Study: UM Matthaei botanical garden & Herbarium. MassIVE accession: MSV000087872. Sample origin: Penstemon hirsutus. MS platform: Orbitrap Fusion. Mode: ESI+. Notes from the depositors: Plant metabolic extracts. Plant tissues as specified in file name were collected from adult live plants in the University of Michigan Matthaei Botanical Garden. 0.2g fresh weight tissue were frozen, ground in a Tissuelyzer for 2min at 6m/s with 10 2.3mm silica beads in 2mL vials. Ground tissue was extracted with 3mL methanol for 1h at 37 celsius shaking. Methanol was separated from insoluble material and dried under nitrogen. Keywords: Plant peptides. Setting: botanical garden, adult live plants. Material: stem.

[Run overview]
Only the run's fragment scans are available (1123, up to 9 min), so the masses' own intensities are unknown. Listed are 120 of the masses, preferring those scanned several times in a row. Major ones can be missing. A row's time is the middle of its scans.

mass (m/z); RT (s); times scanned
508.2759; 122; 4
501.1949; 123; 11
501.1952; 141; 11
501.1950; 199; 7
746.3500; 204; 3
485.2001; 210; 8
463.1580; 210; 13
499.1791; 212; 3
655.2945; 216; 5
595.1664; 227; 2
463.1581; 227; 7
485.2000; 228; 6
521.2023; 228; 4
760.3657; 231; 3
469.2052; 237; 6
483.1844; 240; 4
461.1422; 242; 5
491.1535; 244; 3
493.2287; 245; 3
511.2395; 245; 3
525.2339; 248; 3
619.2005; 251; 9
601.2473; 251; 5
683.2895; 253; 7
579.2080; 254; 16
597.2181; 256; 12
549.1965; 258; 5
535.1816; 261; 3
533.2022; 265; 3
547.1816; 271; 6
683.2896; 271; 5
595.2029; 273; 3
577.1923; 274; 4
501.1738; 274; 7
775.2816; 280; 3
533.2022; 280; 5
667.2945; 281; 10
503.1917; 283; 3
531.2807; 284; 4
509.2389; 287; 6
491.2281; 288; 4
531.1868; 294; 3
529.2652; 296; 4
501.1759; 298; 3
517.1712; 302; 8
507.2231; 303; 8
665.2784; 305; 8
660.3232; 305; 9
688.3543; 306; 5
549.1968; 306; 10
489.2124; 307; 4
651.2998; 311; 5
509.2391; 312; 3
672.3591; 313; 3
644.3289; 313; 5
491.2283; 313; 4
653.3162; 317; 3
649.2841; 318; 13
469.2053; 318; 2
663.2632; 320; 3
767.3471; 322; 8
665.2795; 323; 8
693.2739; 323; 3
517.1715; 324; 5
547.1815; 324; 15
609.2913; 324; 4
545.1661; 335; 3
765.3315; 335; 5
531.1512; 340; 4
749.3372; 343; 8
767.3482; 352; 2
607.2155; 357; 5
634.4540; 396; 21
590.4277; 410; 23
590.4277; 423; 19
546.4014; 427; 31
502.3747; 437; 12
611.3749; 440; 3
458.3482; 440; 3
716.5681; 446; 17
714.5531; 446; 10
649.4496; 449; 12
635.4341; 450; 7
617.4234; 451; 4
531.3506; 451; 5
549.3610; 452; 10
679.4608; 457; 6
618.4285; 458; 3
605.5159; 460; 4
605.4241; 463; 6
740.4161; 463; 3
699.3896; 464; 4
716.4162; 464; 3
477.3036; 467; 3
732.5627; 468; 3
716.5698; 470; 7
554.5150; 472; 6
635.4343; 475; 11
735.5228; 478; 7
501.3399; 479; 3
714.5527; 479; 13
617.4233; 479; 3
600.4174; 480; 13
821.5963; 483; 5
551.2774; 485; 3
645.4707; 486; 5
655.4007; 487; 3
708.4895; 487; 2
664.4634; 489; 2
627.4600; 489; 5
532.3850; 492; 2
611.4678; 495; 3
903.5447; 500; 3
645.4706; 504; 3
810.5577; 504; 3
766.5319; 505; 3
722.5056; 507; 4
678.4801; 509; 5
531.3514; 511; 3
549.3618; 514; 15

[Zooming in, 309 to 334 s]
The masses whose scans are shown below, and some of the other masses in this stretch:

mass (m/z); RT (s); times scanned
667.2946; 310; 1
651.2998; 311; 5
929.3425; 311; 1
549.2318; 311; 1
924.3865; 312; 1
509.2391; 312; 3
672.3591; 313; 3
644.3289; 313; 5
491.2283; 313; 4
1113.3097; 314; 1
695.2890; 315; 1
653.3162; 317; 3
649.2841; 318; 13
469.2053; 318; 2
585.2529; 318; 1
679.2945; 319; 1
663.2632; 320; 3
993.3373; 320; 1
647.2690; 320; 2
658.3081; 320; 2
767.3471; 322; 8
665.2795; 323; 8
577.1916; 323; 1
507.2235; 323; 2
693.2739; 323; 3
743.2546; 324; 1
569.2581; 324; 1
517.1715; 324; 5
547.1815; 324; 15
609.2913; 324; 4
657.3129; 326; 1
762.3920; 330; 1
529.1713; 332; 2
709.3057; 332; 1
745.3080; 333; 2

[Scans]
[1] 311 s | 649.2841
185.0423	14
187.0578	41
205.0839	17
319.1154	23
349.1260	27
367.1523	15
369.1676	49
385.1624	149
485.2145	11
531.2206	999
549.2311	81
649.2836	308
Likely formula C31H46O13 ([M+Na]+, ion C31H46NaO13+).
Peaks: m/z 649.2836 C31H46NaO13+ (precursor); m/z 385.1624 C20H26NaO6+; m/z 369.1676 C20H26NaO5+; m/z 187.0578 C6H12NaO5+

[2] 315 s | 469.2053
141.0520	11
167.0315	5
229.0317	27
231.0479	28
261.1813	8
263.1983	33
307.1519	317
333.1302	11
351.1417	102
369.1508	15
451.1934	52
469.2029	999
Ion formula probably C21H34NaO10+.
Peaks: m/z 469.2029 C21H34NaO10+ (precursor); m/z 451.1934 C21H32NaO9+ (H2O lost); m/z 369.1508 C16H26NaO8+; m/z 351.1417 C16H24NaO7+; m/z 307.1519 C15H24NaO5+; m/z 263.1983 C15H28NaO2+; m/z 231.0479 C7H12NaO7+; m/z 229.0317 C7H10NaO7+

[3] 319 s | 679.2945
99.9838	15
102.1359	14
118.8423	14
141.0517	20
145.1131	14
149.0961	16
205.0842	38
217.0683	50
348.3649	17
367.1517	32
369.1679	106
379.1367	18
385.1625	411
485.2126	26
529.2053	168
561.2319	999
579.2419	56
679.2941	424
Tentative formulas, best first: C32H48NaO14+ 0.58. Top candidate: [M+Na]+ of C32H48O14. Assuming C32H48NaO14+: fragments: 529.2053 C26H34NaO10+, 385.1625 C20H26NaO6+, 369.1679 C20H26NaO5+, 217.0683 C7H14NaO6+. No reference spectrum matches.

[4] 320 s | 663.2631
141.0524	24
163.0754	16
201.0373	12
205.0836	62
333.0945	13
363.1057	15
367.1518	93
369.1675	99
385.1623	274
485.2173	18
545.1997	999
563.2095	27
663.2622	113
Likely formula C31H44O14 ([M+Na]+, ion C31H44NaO14+).
Peaks: m/z 663.2622 C31H44NaO14+ (precursor); m/z 385.1623 C20H26NaO6+; m/z 369.1675 C20H26NaO5+; m/z 367.1518 C20H24NaO5+; m/z 205.0836 C10H14NaO3+

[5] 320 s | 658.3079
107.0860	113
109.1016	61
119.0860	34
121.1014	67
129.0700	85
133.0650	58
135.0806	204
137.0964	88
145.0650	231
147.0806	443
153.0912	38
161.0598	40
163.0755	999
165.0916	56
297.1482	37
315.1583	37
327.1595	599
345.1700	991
Appears at about the same time as scan 4, and the two masses fit one molecule, C31H44O14, as [M+Na]+ there and [M+NH4]+ here. So this ion is probably C31H48NO14+.
Peaks: m/z 345.1700 C20H25O5+; m/z 327.1595 C20H23O4+; m/z 165.0916 C10H13O2+; m/z 163.0755 C10H11O2+; m/z 147.0806 C10H11O+; m/z 145.0650 C10H9O+; m/z 137.0964 C9H13O+; m/z 135.0806 C9H11O+; m/z 133.0650 C9H9O+; m/z 129.0700 C10H9+; m/z 121.1014 C9H13+; m/z 109.1016 C8H13+; m/z 107.0860 C8H11+

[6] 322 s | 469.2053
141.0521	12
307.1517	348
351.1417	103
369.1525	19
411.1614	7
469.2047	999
Ion formula probably C21H34NaO10+.
Peaks: m/z 469.2047 C21H34NaO10+ (precursor); m/z 369.1525 C16H26NaO8+; m/z 351.1417 C16H24NaO7+; m/z 307.1517 C15H24NaO5+

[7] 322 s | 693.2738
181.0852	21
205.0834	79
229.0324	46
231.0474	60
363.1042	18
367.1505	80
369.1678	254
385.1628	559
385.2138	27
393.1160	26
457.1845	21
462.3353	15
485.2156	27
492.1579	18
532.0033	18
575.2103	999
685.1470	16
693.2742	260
Likely formula C32H46O15 ([M+Na]+, ion C32H46NaO15+).
Peaks: m/z 693.2742 C32H46NaO15+ (precursor); m/z 385.1628 C20H26NaO6+; m/z 369.1678 C20H26NaO5+; m/z 367.1505 C20H24NaO5+; m/z 231.0474 C7H12NaO7+; m/z 229.0324 C7H10NaO7+; m/z 205.0834 C10H14NaO3+

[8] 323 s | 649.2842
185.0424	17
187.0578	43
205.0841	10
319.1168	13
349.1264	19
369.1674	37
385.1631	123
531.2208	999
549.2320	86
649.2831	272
Likely formula C31H46O13 ([M+Na]+, ion C31H46NaO13+).
Peaks: m/z 649.2831 C31H46NaO13+ (precursor); m/z 187.0578 C6H12NaO5+

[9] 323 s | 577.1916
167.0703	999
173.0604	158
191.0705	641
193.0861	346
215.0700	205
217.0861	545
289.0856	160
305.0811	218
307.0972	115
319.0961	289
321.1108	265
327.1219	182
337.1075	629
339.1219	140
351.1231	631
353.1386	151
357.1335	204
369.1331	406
Ion formula probably C28H33O13+.
Peaks: m/z 369.1331 C21H21O6+; m/z 357.1335 C20H21O6+; m/z 353.1386 C21H21O5+; m/z 351.1231 C21H19O5+; m/z 339.1219 C20H19O5+; m/z 337.1075 C20H17O5+; m/z 327.1219 C19H19O5+; m/z 321.1108 C20H17O4+; m/z 319.0961 C20H15O4+; m/z 307.0972 C19H15O4+; m/z 305.0811 C19H13O4+; m/z 289.0856 C19H13O3+; m/z 217.0861 C13H13O3+; m/z 215.0700 C13H11O3+; m/z 193.0861 C11H13O3+; m/z 191.0705 C11H11O3+; m/z 173.0604 C11H9O2+; m/z 167.0703 C9H11O3+

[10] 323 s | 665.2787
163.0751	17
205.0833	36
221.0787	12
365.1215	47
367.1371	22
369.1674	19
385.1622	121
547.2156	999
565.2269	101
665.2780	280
Likely formula C31H46O14 ([M+Na]+, ion C31H46NaO14+). Likely class: Prenol lipids.
Peaks: m/z 665.2780 C31H46NaO14+ (precursor); m/z 385.1622 C20H26NaO6+; m/z 365.1215 C16H22NaO8+

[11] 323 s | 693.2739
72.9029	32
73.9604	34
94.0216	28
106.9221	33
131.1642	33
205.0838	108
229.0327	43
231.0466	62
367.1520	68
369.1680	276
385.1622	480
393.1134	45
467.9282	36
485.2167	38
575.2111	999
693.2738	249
Likely formula C32H46O15 ([M+Na]+, ion C32H46NaO15+).
Peaks: m/z 693.2738 C32H46NaO15+ (precursor); m/z 385.1622 C20H26NaO6+; m/z 369.1680 C20H26NaO5+; m/z 367.1520 C20H24NaO5+; m/z 231.0466 C7H12NaO7+; m/z 229.0327 C7H10NaO7+; m/z 205.0838 C10H14NaO3+

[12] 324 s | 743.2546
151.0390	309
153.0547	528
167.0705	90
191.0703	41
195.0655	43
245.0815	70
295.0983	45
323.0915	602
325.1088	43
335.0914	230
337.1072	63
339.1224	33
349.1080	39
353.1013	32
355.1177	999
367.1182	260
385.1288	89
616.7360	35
Ion formula probably C37H43O16+.
Peaks: m/z 385.1288 C21H21O7+; m/z 367.1182 C21H19O6+; m/z 355.1177 C20H19O6+; m/z 337.1072 C20H17O5+; m/z 335.0914 C20H15O5+; m/z 325.1088 C19H17O5+; m/z 323.0915 C19H15O5+; m/z 295.0983 C18H15O4+; m/z 245.0815 C14H13O4+; m/z 195.0655 C10H11O4+; m/z 191.0703 C11H11O3+; m/z 167.0705 C9H11O3+; m/z 153.0547 C8H9O3+; m/z 151.0390 C8H7O3+

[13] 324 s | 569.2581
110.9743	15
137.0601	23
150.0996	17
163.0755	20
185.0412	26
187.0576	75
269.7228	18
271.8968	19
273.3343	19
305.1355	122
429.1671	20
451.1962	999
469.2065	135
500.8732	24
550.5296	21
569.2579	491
Ion formula probably C26H42NaO12+. A better scan would help confirm this.
Peaks: m/z 569.2579 C26H42NaO12+ (precursor); m/z 305.1355 C15H22NaO5+; m/z 187.0576 C6H12NaO5+

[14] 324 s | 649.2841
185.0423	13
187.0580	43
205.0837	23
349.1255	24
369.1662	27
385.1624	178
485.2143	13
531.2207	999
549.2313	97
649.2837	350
Likely formula C31H46O13 ([M+Na]+, ion C31H46NaO13+).
Peaks: m/z 649.2837 C31H46NaO13+ (precursor); m/z 385.1624 C20H26NaO6+; m/z 187.0580 C6H12NaO5+

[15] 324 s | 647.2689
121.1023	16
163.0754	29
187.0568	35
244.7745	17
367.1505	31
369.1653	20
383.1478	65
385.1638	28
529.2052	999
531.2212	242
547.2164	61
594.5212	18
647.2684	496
Ion formula probably C31H44NaO13+. Another ion of the same compound would help confirm this.

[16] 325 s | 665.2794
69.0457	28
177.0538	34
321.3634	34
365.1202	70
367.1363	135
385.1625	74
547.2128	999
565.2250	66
Likely formula C31H46O14 ([M+Na]+, ion C31H46NaO14+).
Peaks: m/z 565.2250 C26H38NaO12+; m/z 547.2128 C26H36NaO11+; m/z 385.1625 C20H26NaO6+; m/z 367.1363 C16H24NaO8+; m/z 365.1202 C16H22NaO8+

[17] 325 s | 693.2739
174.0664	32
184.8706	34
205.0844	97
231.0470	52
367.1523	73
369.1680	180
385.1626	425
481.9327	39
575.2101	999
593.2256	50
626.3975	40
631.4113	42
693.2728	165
Likely formula C32H46O15 ([M+Na]+, ion C32H46NaO15+).
Peaks: m/z 693.2728 C32H46NaO15+ (precursor); m/z 593.2256 C29H37O13+; m/z 385.1626 C20H26NaO6+; m/z 369.1680 C20H26NaO5+; m/z 367.1523 C20H24NaO5+; m/z 231.0470 C7H12NaO7+; m/z 205.0844 C10H14NaO3+

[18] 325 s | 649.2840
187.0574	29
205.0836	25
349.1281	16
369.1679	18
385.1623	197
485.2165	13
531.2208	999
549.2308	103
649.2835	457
Likely formula C31H46O13 ([M+Na]+, ion C31H46NaO13+).
Peaks: m/z 649.2835 C31H46NaO13+ (precursor); m/z 385.1623 C20H26NaO6+

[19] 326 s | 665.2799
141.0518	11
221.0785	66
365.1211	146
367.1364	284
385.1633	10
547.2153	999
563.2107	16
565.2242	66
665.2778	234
Likely formula C31H46O14 ([M+Na]+, ion C31H46NaO14+).
Peaks: m/z 665.2778 C31H46NaO14+ (precursor); m/z 565.2242 C26H38NaO12+; m/z 367.1364 C16H24NaO8+; m/z 365.1211 C16H22NaO8+; m/z 221.0785 C10H14NaO4+

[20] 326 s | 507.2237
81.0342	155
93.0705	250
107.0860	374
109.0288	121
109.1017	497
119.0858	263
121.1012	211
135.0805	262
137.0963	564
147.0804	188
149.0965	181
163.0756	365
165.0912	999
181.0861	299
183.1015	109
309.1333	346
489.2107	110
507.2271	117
Ion formula C26H35O10+; adduct and structure open.
Peaks: m/z 507.2271 C26H35O10+ (precursor); m/z 489.2107 C26H33O9+ (H2O lost); m/z 309.1333 C16H21O6+; m/z 183.1015 C10H15O3+; m/z 181.0861 C10H13O3+; m/z 165.0912 C10H13O2+; m/z 163.0756 C10H11O2+; m/z 149.0965 C10H13O+; m/z 147.0804 C10H11O+; m/z 137.0963 C9H13O+; m/z 135.0805 C9H11O+; m/z 121.1012 C9H13+; m/z 119.0858 C9H11+; m/z 109.1017 C8H13+; m/z 109.0288 C6H5O2+; m/z 107.0860 C8H11+; m/z 93.0705 C7H9+; m/z 81.0342 C5H5O+

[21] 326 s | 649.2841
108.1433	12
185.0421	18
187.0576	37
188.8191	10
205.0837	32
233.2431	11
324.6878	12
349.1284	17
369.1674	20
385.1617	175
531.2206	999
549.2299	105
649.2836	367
Likely formula C31H46O13 ([M+Na]+, ion C31H46NaO13+).
Peaks: m/z 649.2836 C31H46NaO13+ (precursor); m/z 549.2299 C26H38NaO11+; m/z 385.1617 C20H26NaO6+

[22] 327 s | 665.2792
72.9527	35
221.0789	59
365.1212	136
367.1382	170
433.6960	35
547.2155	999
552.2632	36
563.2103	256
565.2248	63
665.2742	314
Likely formula C31H46O14 ([M+Na]+, ion C31H46NaO14+).
Peaks: m/z 665.2742 C31H46NaO14+ (precursor); m/z 565.2248 C26H38NaO12+; m/z 365.1212 C16H22NaO8+; m/z 221.0789 C10H14NaO4+

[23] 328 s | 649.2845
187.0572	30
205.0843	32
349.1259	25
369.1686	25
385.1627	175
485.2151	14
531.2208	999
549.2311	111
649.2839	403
Likely formula C31H46O13 ([M+Na]+, ion C31H46NaO13+).
Peaks: m/z 649.2839 C31H46NaO13+ (precursor); m/z 385.1627 C20H26NaO6+

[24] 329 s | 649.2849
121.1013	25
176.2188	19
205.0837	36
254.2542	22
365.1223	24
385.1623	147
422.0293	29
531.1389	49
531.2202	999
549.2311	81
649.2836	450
Likely formula C31H46O13 ([M+Na]+, ion C31H46NaO13+).
Peaks: m/z 649.2836 C31H46NaO13+ (precursor); m/z 531.2202 C26H36NaO10+; m/z 385.1623 C20H26NaO6+

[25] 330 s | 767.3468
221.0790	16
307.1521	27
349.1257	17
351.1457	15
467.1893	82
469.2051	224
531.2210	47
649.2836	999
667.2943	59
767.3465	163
Ion formula probably C36H56NaO16+. Another ion of the same compound would help confirm this.
Peaks: m/z 767.3465 C36H56NaO16+ (precursor); m/z 531.2210 C26H36NaO10+

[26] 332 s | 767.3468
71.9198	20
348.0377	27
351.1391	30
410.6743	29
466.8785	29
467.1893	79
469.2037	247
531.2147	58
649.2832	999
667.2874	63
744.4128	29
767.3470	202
Ion formula probably C36H56NaO16+. Another ion of the same compound would help confirm this.
Peaks: m/z 767.3470 C36H56NaO16+ (precursor); m/z 469.2037 C21H34NaO10+

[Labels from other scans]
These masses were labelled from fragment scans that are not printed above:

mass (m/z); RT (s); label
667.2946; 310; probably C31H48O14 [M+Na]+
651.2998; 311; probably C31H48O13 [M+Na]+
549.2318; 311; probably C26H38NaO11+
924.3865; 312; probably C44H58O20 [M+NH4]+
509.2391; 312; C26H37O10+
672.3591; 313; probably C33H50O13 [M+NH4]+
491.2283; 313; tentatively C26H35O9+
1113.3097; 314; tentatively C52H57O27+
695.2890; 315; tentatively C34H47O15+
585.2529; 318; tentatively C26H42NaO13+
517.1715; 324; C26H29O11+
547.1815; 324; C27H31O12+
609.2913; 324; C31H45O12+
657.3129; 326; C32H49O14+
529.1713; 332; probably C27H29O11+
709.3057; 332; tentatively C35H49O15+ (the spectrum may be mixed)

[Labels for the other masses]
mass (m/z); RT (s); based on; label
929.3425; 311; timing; probably [M+Na]+ of the molecule that gives 924.3865 (C44H58O20)
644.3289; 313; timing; probably [M+NH4]+ of the molecule that gives 649.2841 (C31H46O13)
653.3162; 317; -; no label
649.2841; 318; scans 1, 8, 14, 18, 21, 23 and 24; probably C31H46O13 [M+Na]+
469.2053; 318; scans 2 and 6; tentatively C21H34NaO10+
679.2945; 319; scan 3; no label
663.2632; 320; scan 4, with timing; probably [M+Na]+ of the molecule that gives 658.3081 (C31H44O14)
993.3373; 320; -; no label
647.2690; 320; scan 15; tentatively C31H44NaO13+
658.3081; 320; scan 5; probably C31H44O14 [M+NH4]+
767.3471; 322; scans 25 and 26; tentatively C36H56NaO16+
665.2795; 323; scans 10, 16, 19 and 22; probably C31H46O14 [M+Na]+
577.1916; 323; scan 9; tentatively C28H33O13+
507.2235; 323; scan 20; C26H35O10+
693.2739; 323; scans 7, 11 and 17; probably C32H46O15 [M+Na]+
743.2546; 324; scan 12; tentatively C37H43O16+
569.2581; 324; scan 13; tentatively C26H42NaO12+
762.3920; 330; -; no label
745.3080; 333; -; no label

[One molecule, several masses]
- At 312 s, 2 masses probably come from one molecule, C44H58O20: 924.3865 [M+NH4]+ and 929.3425 [M+Na]+.
- At 318 s, 2 masses probably come from one molecule, C31H46O13: 649.2841 [M+Na]+ and 644.3289 [M+NH4]+.
- At 320 s, 2 masses probably come from one molecule, C31H44O14: 658.3081 [M+NH4]+ and 663.2632 [M+Na]+.